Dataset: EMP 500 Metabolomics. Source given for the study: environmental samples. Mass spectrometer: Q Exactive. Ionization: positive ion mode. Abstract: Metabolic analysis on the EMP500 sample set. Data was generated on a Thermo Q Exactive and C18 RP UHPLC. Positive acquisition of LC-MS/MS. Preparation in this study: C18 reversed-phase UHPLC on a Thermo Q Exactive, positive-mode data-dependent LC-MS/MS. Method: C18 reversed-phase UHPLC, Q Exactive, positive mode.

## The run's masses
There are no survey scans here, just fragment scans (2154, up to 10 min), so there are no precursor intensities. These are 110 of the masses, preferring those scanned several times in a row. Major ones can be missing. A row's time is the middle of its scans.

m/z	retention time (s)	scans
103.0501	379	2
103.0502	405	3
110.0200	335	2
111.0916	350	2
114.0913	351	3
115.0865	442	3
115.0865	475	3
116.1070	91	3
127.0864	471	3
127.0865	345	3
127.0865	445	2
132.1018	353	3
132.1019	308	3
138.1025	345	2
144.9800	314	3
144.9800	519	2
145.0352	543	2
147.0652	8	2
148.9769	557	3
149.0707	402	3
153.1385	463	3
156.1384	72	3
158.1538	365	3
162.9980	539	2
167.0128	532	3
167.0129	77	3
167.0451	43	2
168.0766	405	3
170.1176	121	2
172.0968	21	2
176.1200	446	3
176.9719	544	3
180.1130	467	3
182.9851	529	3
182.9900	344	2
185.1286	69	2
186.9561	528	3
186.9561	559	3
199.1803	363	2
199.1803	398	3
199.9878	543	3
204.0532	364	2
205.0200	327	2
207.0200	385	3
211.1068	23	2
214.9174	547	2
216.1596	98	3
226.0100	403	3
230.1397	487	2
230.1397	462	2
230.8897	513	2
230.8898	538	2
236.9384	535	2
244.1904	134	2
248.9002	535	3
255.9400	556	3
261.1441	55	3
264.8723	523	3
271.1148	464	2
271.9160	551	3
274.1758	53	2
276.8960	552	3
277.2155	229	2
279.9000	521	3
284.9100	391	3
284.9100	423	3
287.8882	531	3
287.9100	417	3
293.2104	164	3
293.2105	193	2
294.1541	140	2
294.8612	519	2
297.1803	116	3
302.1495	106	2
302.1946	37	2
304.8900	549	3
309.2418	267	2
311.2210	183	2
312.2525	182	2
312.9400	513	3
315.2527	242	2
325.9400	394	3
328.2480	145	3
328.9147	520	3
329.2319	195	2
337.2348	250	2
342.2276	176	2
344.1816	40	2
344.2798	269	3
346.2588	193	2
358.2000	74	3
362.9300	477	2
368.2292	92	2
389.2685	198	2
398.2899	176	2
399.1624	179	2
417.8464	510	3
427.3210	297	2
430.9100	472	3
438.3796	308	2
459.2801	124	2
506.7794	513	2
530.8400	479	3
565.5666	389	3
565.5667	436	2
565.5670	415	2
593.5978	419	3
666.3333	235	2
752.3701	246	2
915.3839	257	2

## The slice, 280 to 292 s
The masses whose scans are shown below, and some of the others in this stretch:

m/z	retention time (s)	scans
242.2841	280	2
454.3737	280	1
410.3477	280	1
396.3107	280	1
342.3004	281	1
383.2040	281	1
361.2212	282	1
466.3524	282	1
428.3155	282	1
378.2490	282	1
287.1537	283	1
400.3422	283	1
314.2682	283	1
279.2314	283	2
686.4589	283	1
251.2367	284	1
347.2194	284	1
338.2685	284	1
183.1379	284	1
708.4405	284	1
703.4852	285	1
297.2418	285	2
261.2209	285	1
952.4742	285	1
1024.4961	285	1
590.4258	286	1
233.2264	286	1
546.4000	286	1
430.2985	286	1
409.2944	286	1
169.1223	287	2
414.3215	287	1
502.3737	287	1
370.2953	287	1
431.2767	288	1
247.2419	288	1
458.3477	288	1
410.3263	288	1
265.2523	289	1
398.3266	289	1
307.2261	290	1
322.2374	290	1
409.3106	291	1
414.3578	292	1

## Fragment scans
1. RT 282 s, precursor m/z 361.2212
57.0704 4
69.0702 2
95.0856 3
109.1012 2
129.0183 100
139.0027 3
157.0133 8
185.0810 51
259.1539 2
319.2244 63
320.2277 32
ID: [M+H]+ of C18H32O7, probably Tributyl citrate, CCCCOC(=O)CC(O)(CC(=O)OCCCC)C(=O)OCCCC. Confidence 0.77. Class: Carboxylic acids and derivatives.
Candidates for C18H32O7 [M+H]+, with the chance of each: Tributyl citrate, CCCCOC(=O)CC(O)(CC(=O)OCCCC)C(=O)OCCCC: 77%; tris(2-methylpropyl) 2-hydroxypropane-1,2,3-tricarboxylate, CC(C)COC(=O)CC(O)(CC(=O)OCC(C)C)C(=O)OCC(C)C: 5%; something else: 18%
Assigned peaks: m/z 129.0183 C5H5O4+; m/z 157.0133 C6H5O5+; m/z 185.0810 C9H13O4+

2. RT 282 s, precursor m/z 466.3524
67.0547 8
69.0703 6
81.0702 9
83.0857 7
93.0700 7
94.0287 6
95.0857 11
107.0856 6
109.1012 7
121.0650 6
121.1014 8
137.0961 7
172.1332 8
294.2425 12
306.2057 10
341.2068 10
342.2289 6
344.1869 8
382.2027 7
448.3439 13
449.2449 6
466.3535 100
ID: Ion formula probably C27H48NO5+. A better scan would help confirm this. Confidence 0.75.
Assigned peaks: m/z 67.0547 C5H7+; m/z 69.0703 C5H9+; m/z 81.0702 C6H9+; m/z 83.0857 C6H11+; m/z 93.0700 C7H9+; m/z 94.0287 C5H4NO+; m/z 95.0857 C7H11+; m/z 107.0856 C8H11+; m/z 109.1012 C8H13+; m/z 121.0650 C8H9O+; m/z 121.1014 C9H13+; m/z 137.0961 C9H13O+; m/z 172.1332 C9H18NO2+; m/z 294.2425 C18H32NO2+; m/z 306.2057 C18H28NO3+; m/z 342.2289 C18H32NO5+; m/z 448.3439 C27H46NO4+; m/z 466.3535 C27H48NO5+ precursor

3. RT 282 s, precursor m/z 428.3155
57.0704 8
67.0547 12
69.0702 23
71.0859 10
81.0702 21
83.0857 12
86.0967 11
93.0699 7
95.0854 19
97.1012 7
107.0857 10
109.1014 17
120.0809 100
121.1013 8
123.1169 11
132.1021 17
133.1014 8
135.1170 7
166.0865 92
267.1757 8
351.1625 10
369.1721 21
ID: Level 3: C27H41NO3 | [M+H]+ | FA 18:2 amide of phenylalanine or isomer. Double-bond position and branching are not determined.
Assigned peaks: m/z 57.0704 C4H9+; m/z 67.0547 C5H7+; m/z 69.0702 C5H9+; m/z 71.0859 C5H11+; m/z 81.0702 C6H9+; m/z 83.0857 C6H11+; m/z 93.0699 C7H9+; m/z 95.0854 C7H11+; m/z 97.1012 C7H13+; m/z 107.0857 C8H11+; m/z 109.1014 C8H13+; m/z 120.0809 C8H10N+; m/z 121.1013 C9H13+; m/z 123.1169 C9H15+; m/z 133.1014 C10H13+; m/z 135.1170 C10H15+; m/z 166.0865 C9H12NO2+

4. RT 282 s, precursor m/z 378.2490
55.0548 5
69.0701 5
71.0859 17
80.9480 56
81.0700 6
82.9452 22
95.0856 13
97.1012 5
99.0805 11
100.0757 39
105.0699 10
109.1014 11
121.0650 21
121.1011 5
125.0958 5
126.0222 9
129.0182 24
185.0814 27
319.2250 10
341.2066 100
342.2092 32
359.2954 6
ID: Appears at about the same time as scan 1, and the two masses fit one molecule, C18H32O7, as [M+H]+ there and [M+NH4]+ here. That would make the ion C18H36NO7+.

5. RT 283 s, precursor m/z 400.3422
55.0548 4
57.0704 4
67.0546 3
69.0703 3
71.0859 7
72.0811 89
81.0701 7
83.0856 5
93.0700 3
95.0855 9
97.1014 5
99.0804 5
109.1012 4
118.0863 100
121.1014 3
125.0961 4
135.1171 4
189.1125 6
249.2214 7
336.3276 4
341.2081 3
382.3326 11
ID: Level 3: related to the [M+H]+ ion of 3-hydroxylauroyl 2-aminopentanoic acid, CCCCCCCCCC(O)CC(=O)NC(CCC)C(=O)O, with +C6H12 (+84.0939 Da). (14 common, 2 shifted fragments) Formula C23H45NO4, [M+H]+. Reads as C6H12 more (longer chain). The formula is firmer than the structure.
Assigned peaks: m/z 55.0548 C4H7+; m/z 57.0704 C4H9+; m/z 67.0546 C5H7+; m/z 69.0703 C5H9+; m/z 71.0859 C5H11+; m/z 72.0811 C4H10N+; m/z 81.0701 C6H9+; m/z 83.0856 C6H11+; m/z 93.0700 C7H9+; m/z 95.0855 C7H11+; m/z 97.1014 C7H13+; m/z 109.1012 C8H13+; m/z 118.0863 C5H12NO2+; m/z 121.1014 C9H13+; m/z 135.1171 C10H15+; m/z 336.3276 C22H42NO+; m/z 382.3326 C23H44NO3+

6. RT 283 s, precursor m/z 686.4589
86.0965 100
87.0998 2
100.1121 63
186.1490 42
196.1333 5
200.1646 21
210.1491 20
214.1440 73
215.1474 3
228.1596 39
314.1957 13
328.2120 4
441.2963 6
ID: C35H64N3O10+; most likely C35H63N3O10 as [M+H]+. No structure assigned. Confidence 0.94. Class: Peptidomimetics.
Assigned peaks: m/z 86.0965 C5H12N+; m/z 100.1121 C6H14N+; m/z 186.1490 C10H20NO2+; m/z 196.1333 C11H18NO2+; m/z 200.1646 C11H22NO2+; m/z 210.1491 C12H20NO2+; m/z 214.1440 C11H20NO3+; m/z 228.1596 C12H22NO3+; m/z 314.1957 C16H28NO5+; m/z 441.2963 C23H41N2O6+

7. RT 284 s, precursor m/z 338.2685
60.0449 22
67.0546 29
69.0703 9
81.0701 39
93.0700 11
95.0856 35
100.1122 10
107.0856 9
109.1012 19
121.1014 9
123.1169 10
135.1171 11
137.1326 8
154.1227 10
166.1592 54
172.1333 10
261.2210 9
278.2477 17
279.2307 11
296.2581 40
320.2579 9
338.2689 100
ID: The ion is C20H36NO3+. Confidence 1.00.
Assigned peaks: m/z 60.0449 C2H6NO+; m/z 67.0546 C5H7+; m/z 69.0703 C5H9+; m/z 81.0701 C6H9+; m/z 93.0700 C7H9+; m/z 95.0856 C7H11+; m/z 100.1122 C6H14N+; m/z 107.0856 C8H11+; m/z 109.1012 C8H13+; m/z 121.1014 C9H13+; m/z 123.1169 C9H15+; m/z 135.1171 C10H15+; m/z 137.1326 C10H17+; m/z 154.1227 C9H16NO+; m/z 166.1592 C11H20N+; m/z 172.1333 C9H18NO2+; m/z 261.2210 C18H29O+; m/z 278.2477 C18H32NO+; m/z 279.2307 C18H31O2+; m/z 296.2581 C18H34NO2+; m/z 320.2579 C20H34NO2+; m/z 338.2689 C20H36NO3+ precursor

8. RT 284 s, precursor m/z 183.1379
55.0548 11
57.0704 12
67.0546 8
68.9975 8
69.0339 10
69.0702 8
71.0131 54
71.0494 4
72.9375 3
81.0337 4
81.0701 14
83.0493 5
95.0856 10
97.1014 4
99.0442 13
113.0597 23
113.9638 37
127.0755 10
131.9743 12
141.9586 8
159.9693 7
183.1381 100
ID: C11H19O2+; most likely C11H18O2 as [M+H]+. No structure assigned. Confidence 0.94.
Assigned peaks: m/z 55.0548 C4H7+; m/z 57.0704 C4H9+; m/z 67.0546 C5H7+; m/z 68.9975 C3HO2+; m/z 69.0339 C4H5O+; m/z 69.0702 C5H9+; m/z 71.0131 C3H3O2+; m/z 71.0494 C4H7O+; m/z 81.0337 C5H5O+; m/z 81.0701 C6H9+; m/z 83.0493 C5H7O+; m/z 95.0856 C7H11+; m/z 97.1014 C7H13+; m/z 99.0442 C5H7O2+; m/z 113.0597 C6H9O2+; m/z 127.0755 C7H11O2+; m/z 183.1381 C11H19O2+ precursor

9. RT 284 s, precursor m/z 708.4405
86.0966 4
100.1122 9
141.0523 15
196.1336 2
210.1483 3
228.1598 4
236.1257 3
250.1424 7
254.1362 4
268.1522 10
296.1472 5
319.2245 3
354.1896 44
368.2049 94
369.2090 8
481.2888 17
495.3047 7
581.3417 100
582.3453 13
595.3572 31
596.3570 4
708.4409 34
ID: Comes out with scan 6, and together they fit one molecule, C35H63N3O10, as [M+H]+ there and [M+Na]+ here. The ion is then C35H63N3NaO10+.
Assigned peaks: m/z 86.0966 C5H12N+; m/z 100.1122 C6H14N+; m/z 141.0523 C5H10NaO3+; m/z 196.1336 C11H18NO2+; m/z 210.1483 C12H20NO2+; m/z 228.1598 C12H22NO3+; m/z 236.1257 C11H19NNaO3+; m/z 250.1424 C12H21NNaO3+; m/z 254.1362 C11H21NNaO4+; m/z 268.1522 C12H23NNaO4+; m/z 708.4409 C35H63N3NaO10+ precursor

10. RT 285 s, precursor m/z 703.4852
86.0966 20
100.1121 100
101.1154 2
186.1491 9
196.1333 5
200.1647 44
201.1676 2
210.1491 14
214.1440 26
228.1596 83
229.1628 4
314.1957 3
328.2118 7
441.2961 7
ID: Comes out with scan 6, and together they fit one molecule, C35H63N3O10, as [M+H]+ there and [M+NH4]+ here. The ion is then C35H67N4O10+.
Assigned peaks: m/z 86.0966 C5H12N+; m/z 100.1121 C6H14N+; m/z 186.1491 C10H20NO2+; m/z 196.1333 C11H18NO2+; m/z 200.1647 C11H22NO2+; m/z 210.1491 C12H20NO2+; m/z 214.1440 C11H20NO3+; m/z 228.1596 C12H22NO3+; m/z 328.2118 C17H30NO5+; m/z 441.2961 C23H41N2O6+

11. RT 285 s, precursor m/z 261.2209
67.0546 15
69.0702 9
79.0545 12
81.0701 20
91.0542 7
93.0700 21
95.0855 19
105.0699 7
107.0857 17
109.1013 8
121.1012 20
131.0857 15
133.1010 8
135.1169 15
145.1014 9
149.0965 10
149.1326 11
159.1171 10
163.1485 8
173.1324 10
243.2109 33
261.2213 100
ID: The ion is C18H29O+. Confidence 1.00.
Assigned peaks: m/z 67.0546 C5H7+; m/z 69.0702 C5H9+; m/z 79.0545 C6H7+; m/z 81.0701 C6H9+; m/z 91.0542 C7H7+; m/z 93.0700 C7H9+; m/z 95.0855 C7H11+; m/z 105.0699 C8H9+; m/z 107.0857 C8H11+; m/z 109.1013 C8H13+; m/z 121.1012 C9H13+; m/z 131.0857 C10H11+; m/z 133.1010 C10H13+; m/z 135.1169 C10H15+; m/z 145.1014 C11H13+; m/z 149.0965 C10H13O+; m/z 149.1326 C11H17+; m/z 159.1171 C12H15+; m/z 163.1485 C12H19+; m/z 173.1324 C13H17+; m/z 243.2109 C18H27+; m/z 261.2213 C18H29O+ precursor

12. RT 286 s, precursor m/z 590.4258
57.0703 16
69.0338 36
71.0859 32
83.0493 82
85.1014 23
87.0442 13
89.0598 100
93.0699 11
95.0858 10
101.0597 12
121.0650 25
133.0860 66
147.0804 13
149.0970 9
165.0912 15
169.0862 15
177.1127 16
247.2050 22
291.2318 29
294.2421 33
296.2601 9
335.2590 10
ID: The ion is C31H60NO9+. Confidence 0.99.
Assigned peaks: m/z 57.0703 C4H9+; m/z 69.0338 C4H5O+; m/z 71.0859 C5H11+; m/z 83.0493 C5H7O+; m/z 85.1014 C6H13+; m/z 87.0442 C4H7O2+; m/z 93.0699 C7H9+; m/z 95.0858 C7H11+; m/z 101.0597 C5H9O2+; m/z 121.0650 C8H9O+; m/z 147.0804 C10H11O+; m/z 149.0970 C10H13O+; m/z 165.0912 C10H13O2+; m/z 169.0862 C9H13O3+; m/z 247.2050 C17H27O+; m/z 291.2318 C19H31O2+; m/z 294.2421 C18H32NO2+

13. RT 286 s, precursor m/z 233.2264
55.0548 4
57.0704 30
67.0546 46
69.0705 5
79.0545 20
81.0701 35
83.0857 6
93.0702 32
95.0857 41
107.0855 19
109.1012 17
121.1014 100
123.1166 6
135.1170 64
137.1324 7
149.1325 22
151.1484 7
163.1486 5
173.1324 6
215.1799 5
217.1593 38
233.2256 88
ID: The ion is C17H29+. Confidence 1.00.
Candidates for C17H30O [M+H-H2O]+, with the chance of each: heptadeca-7,9,12-trien-6-ol, CCCCC=CCC=CC=CC(O)CCCCC: 11%; C=CCCCCCC(O)C=CC=CCCCCC (in silico): 4%; something else: 85%
Assigned peaks: m/z 55.0548 C4H7+; m/z 57.0704 C4H9+; m/z 67.0546 C5H7+; m/z 69.0705 C5H9+; m/z 79.0545 C6H7+; m/z 81.0701 C6H9+; m/z 83.0857 C6H11+; m/z 93.0702 C7H9+; m/z 95.0857 C7H11+; m/z 107.0855 C8H11+; m/z 109.1012 C8H13+; m/z 121.1014 C9H13+; m/z 123.1166 C9H15+; m/z 135.1170 C10H15+; m/z 137.1324 C10H17+; m/z 149.1325 C11H17+; m/z 151.1484 C11H19+; m/z 163.1486 C12H19+; m/z 233.2256 C17H29+ precursor

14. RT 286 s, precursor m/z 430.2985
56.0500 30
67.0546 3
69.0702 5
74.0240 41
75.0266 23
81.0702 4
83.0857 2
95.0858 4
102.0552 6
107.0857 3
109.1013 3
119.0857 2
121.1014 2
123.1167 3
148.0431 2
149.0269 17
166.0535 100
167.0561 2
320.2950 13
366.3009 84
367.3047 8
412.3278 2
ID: C23H44NO4S+; most likely C23H43NO4S as [M+H]+. No structure assigned. Confidence 0.99. Class: Carboxylic acids and derivatives.
Assigned peaks: m/z 56.0500 C3H6N+; m/z 69.0702 C5H9+; m/z 74.0240 C2H4NO2+; m/z 75.0266 C3H7S+; m/z 81.0702 C6H9+; m/z 95.0858 C7H11+; m/z 102.0552 C4H8NO2+; m/z 149.0269 C5H9O3S+; m/z 166.0535 C5H12NO3S+; m/z 320.2950 C21H38NO+; m/z 366.3009 C22H40NO3+

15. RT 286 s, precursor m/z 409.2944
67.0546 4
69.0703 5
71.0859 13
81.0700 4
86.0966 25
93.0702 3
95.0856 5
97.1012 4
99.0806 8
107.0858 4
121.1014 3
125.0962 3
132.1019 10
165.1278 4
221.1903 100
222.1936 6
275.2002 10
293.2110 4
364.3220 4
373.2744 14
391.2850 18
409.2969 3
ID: The ion is best explained as C24H41O5+.
Assigned peaks: m/z 69.0703 C5H9+; m/z 71.0859 C5H11+; m/z 81.0700 C6H9+; m/z 95.0856 C7H11+; m/z 99.0806 C6H11O+; m/z 165.1278 C11H17O+; m/z 221.1903 C15H25O+; m/z 275.2002 C18H27O2+; m/z 293.2110 C18H29O3+; m/z 373.2744 C24H37O3+; m/z 391.2850 C24H39O4+; m/z 409.2969 C24H41O5+ precursor

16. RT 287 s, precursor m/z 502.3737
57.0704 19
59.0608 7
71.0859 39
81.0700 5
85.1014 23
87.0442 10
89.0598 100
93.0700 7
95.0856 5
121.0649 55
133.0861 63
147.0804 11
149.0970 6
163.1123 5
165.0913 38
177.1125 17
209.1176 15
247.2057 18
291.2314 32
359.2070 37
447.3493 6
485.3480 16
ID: The ion is C27H52NO7+. Confidence 1.00.
Assigned peaks: m/z 57.0704 C4H9+; m/z 71.0859 C5H11+; m/z 81.0700 C6H9+; m/z 85.1014 C6H13+; m/z 87.0442 C4H7O2+; m/z 93.0700 C7H9+; m/z 95.0856 C7H11+; m/z 121.0649 C8H9O+; m/z 147.0804 C10H11O+; m/z 149.0970 C10H13O+; m/z 163.1123 C11H15O+; m/z 165.0913 C10H13O2+; m/z 209.1176 C12H17O3+; m/z 247.2057 C17H27O+; m/z 359.2070 C18H31O7+; m/z 485.3480 C27H49O7+

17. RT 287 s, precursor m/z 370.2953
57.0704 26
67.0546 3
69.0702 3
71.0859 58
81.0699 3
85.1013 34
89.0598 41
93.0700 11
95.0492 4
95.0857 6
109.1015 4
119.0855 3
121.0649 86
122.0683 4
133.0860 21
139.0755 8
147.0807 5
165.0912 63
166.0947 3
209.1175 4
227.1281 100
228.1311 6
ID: C21H40NO4+; most likely C21H36O4 as [M+NH4]+. No structure assigned. Confidence 0.97. Class: Phenol ethers.
Assigned peaks: m/z 57.0704 C4H9+; m/z 71.0859 C5H11+; m/z 85.1013 C6H13+; m/z 93.0700 C7H9+; m/z 95.0857 C7H11+; m/z 121.0649 C8H9O+; m/z 139.0755 C8H11O2+; m/z 147.0807 C10H11O+; m/z 165.0912 C10H13O2+; m/z 227.1281 C12H19O4+

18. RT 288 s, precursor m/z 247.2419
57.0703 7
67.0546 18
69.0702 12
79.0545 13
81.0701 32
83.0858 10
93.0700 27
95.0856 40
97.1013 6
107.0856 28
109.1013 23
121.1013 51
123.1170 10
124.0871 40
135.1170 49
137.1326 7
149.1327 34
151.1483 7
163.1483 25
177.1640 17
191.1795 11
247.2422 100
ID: The ion is C18H31+. Confidence 1.00.
Assigned peaks: m/z 57.0703 C4H9+; m/z 67.0546 C5H7+; m/z 69.0702 C5H9+; m/z 79.0545 C6H7+; m/z 81.0701 C6H9+; m/z 83.0858 C6H11+; m/z 93.0700 C7H9+; m/z 95.0856 C7H11+; m/z 97.1013 C7H13+; m/z 107.0856 C8H11+; m/z 109.1013 C8H13+; m/z 121.1013 C9H13+; m/z 123.1170 C9H15+; m/z 135.1170 C10H15+; m/z 137.1326 C10H17+; m/z 149.1327 C11H17+; m/z 151.1483 C11H19+; m/z 163.1483 C12H19+; m/z 177.1640 C13H21+; m/z 191.1795 C14H23+; m/z 247.2422 C18H31+ precursor

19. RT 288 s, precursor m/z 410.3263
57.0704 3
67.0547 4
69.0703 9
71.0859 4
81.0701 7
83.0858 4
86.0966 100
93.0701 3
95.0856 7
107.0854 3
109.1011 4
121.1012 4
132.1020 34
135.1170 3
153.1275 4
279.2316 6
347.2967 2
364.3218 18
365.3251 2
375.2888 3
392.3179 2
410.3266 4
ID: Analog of FA 16:2 amide of leucine; mass difference +44.0262, +C2H4O. (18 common, 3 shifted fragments) That gives C24H43NO4 ([M+H]+). The scaffold is a hypothesis.
Assigned peaks: m/z 57.0704 C4H9+; m/z 67.0547 C5H7+; m/z 69.0703 C5H9+; m/z 71.0859 C5H11+; m/z 81.0701 C6H9+; m/z 83.0858 C6H11+; m/z 86.0966 C5H12N+; m/z 93.0701 C7H9+; m/z 95.0856 C7H11+; m/z 107.0854 C8H11+; m/z 109.1011 C8H13+; m/z 121.1012 C9H13+; m/z 132.1020 C6H14NO2+; m/z 135.1170 C10H15+; m/z 153.1275 C10H17O+; m/z 279.2316 C18H31O2+; m/z 364.3218 C23H42NO2+; m/z 410.3266 C24H44NO4+ precursor

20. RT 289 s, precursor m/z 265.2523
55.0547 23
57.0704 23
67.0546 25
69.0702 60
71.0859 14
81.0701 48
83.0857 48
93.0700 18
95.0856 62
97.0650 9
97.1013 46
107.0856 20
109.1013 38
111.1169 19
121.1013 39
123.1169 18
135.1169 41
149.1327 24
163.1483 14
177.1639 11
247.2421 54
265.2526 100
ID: C18H34O2, seen as [M+H-H2O]+: FA 18:1. Double-bond position and branching are not determined. (fatty acid).
Assigned peaks: m/z 55.0547 C4H7+; m/z 57.0704 C4H9+; m/z 67.0546 C5H7+; m/z 69.0702 C5H9+; m/z 71.0859 C5H11+; m/z 81.0701 C6H9+; m/z 83.0857 C6H11+; m/z 93.0700 C7H9+; m/z 95.0856 C7H11+; m/z 97.0650 C6H9O+; m/z 97.1013 C7H13+; m/z 107.0856 C8H11+; m/z 109.1013 C8H13+; m/z 111.1169 C8H15+; m/z 121.1013 C9H13+; m/z 123.1169 C9H15+; m/z 135.1169 C10H15+; m/z 149.1327 C11H17+; m/z 163.1483 C12H19+; m/z 177.1639 C13H21+; m/z 247.2421 C18H31+; m/z 265.2526 C18H33O+ precursor

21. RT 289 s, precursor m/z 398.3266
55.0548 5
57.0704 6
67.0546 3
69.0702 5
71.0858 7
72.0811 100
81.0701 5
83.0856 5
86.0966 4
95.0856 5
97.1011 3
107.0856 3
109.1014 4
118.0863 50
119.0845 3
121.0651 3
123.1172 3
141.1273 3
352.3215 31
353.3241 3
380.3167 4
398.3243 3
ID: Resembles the [M+H]+ spectrum of a known compound (CCCCCCCCCCCCCC(=O)NC(CCC)C(=O)O, m/z 328.2846); the precursor differs by +C4H6O. 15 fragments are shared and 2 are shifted. Formula C23H43NO4, [M+H]+. The scaffold is a hypothesis.
Assigned peaks: m/z 55.0548 C4H7+; m/z 57.0704 C4H9+; m/z 67.0546 C5H7+; m/z 69.0702 C5H9+; m/z 71.0858 C5H11+; m/z 72.0811 C4H10N+; m/z 81.0701 C6H9+; m/z 83.0856 C6H11+; m/z 86.0966 C5H12N+; m/z 95.0856 C7H11+; m/z 97.1011 C7H13+; m/z 109.1014 C8H13+; m/z 118.0863 C5H12NO2+; m/z 123.1172 C9H15+; m/z 141.1273 C9H17O+; m/z 352.3215 C22H42NO2+; m/z 380.3167 C23H42NO3+; m/z 398.3243 C23H44NO4+ precursor

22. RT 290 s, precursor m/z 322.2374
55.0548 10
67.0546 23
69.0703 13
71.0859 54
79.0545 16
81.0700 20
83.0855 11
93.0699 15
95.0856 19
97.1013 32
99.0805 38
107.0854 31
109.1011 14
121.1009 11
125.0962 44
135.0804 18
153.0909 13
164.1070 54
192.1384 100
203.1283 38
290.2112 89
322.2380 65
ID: C19H32NO3+; most likely C19H31NO3 as [M+H]+. No structure assigned. Confidence 0.96. Class: Organooxygen compounds.
Assigned peaks: m/z 55.0548 C4H7+; m/z 67.0546 C5H7+; m/z 69.0703 C5H9+; m/z 71.0859 C5H11+; m/z 79.0545 C6H7+; m/z 81.0700 C6H9+; m/z 83.0855 C6H11+; m/z 93.0699 C7H9+; m/z 95.0856 C7H11+; m/z 97.1013 C7H13+; m/z 99.0805 C6H11O+; m/z 107.0854 C8H11+; m/z 109.1011 C8H13+; m/z 121.1009 C9H13+; m/z 125.0962 C8H13O+; m/z 135.0804 C9H11O+; m/z 153.0909 C9H13O2+; m/z 164.1070 C10H14NO+; m/z 192.1384 C12H18NO+; m/z 290.2112 C18H28NO2+; m/z 322.2380 C19H32NO3+ precursor

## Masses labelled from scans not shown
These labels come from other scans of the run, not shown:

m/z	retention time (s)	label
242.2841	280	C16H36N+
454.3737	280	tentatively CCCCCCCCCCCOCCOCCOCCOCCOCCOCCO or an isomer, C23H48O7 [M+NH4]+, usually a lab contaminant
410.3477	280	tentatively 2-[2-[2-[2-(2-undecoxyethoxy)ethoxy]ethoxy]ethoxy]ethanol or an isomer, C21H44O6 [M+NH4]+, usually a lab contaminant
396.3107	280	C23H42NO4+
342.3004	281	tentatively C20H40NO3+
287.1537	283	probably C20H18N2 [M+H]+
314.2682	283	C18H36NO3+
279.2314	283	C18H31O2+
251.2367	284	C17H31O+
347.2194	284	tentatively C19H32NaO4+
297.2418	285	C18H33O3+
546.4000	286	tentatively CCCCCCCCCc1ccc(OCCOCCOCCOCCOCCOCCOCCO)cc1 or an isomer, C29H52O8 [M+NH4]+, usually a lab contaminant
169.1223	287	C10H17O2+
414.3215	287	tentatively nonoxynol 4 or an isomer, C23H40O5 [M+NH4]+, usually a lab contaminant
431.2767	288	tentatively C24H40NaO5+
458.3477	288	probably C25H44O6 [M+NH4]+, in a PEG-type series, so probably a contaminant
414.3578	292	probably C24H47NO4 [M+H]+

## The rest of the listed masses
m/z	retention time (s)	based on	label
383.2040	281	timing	probably [M+Na]+ of the molecule that gives 361.2212 (likely Tributyl citrate), usually a lab contaminant
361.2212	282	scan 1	likely Tributyl citrate, C18H32O7 [M+H]+, usually a lab contaminant
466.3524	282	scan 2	tentatively C27H48NO5+
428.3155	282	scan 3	tentatively FA 18:2 amide of phenylalanine or an isomer, C27H41NO3 [M+H]+
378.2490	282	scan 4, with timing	probably [M+NH4]+ of the molecule that gives 361.2212 (likely Tributyl citrate), usually a lab contaminant
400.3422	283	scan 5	probably C23H45NO4 [M+H]+
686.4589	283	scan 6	probably C35H63N3O10 [M+H]+
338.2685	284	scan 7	C20H36NO3+
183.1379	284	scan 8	probably C11H18O2 [M+H]+
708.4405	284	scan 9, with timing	probably [M+Na]+ of the molecule that gives 686.4589 (C35H63N3O10)
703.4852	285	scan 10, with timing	probably [M+NH4]+ of the molecule that gives 686.4589 (C35H63N3O10)
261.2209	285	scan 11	C18H29O+
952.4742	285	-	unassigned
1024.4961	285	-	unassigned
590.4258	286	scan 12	C31H60NO9+, in a PEG-type series, so probably a contaminant
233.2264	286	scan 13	C17H29+
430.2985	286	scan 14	probably C23H43NO4S [M+H]+
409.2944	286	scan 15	C24H41O5+
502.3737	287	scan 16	C27H52NO7+, in a PEG-type series, so probably a contaminant
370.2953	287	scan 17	probably C21H36O4 [M+NH4]+, in a PEG-type series, so probably a contaminant
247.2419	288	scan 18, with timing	probably [M+H-2H2O]+ of the molecule that gives 265.2523 (putatively FA 18:1)
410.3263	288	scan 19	probably C24H43NO4 [M+H]+
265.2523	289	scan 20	putatively FA 18:1, C18H34O2 [M+H-H2O]+
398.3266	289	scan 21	probably C23H43NO4 [M+H]+
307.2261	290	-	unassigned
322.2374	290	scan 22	probably C19H31NO3 [M+H]+
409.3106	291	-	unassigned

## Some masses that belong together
- At 282 s, 3 masses probably come from one molecule, likely Tributyl citrate (C18H32O7), usually a lab contaminant: 361.2212 [M+H]+, 383.2040 [M+Na]+ and 378.2490 [M+NH4]+.
- At 283 s, 3 masses probably come from one molecule, C35H63N3O10: 686.4589 [M+H]+, 708.4405 [M+Na]+ and 703.4852 [M+NH4]+.
- At 289 s, 2 masses probably come from one molecule, putatively FA 18:1 (C18H34O2): 265.2523 [M+H-H2O]+ and 247.2419 [M+H-2H2O]+.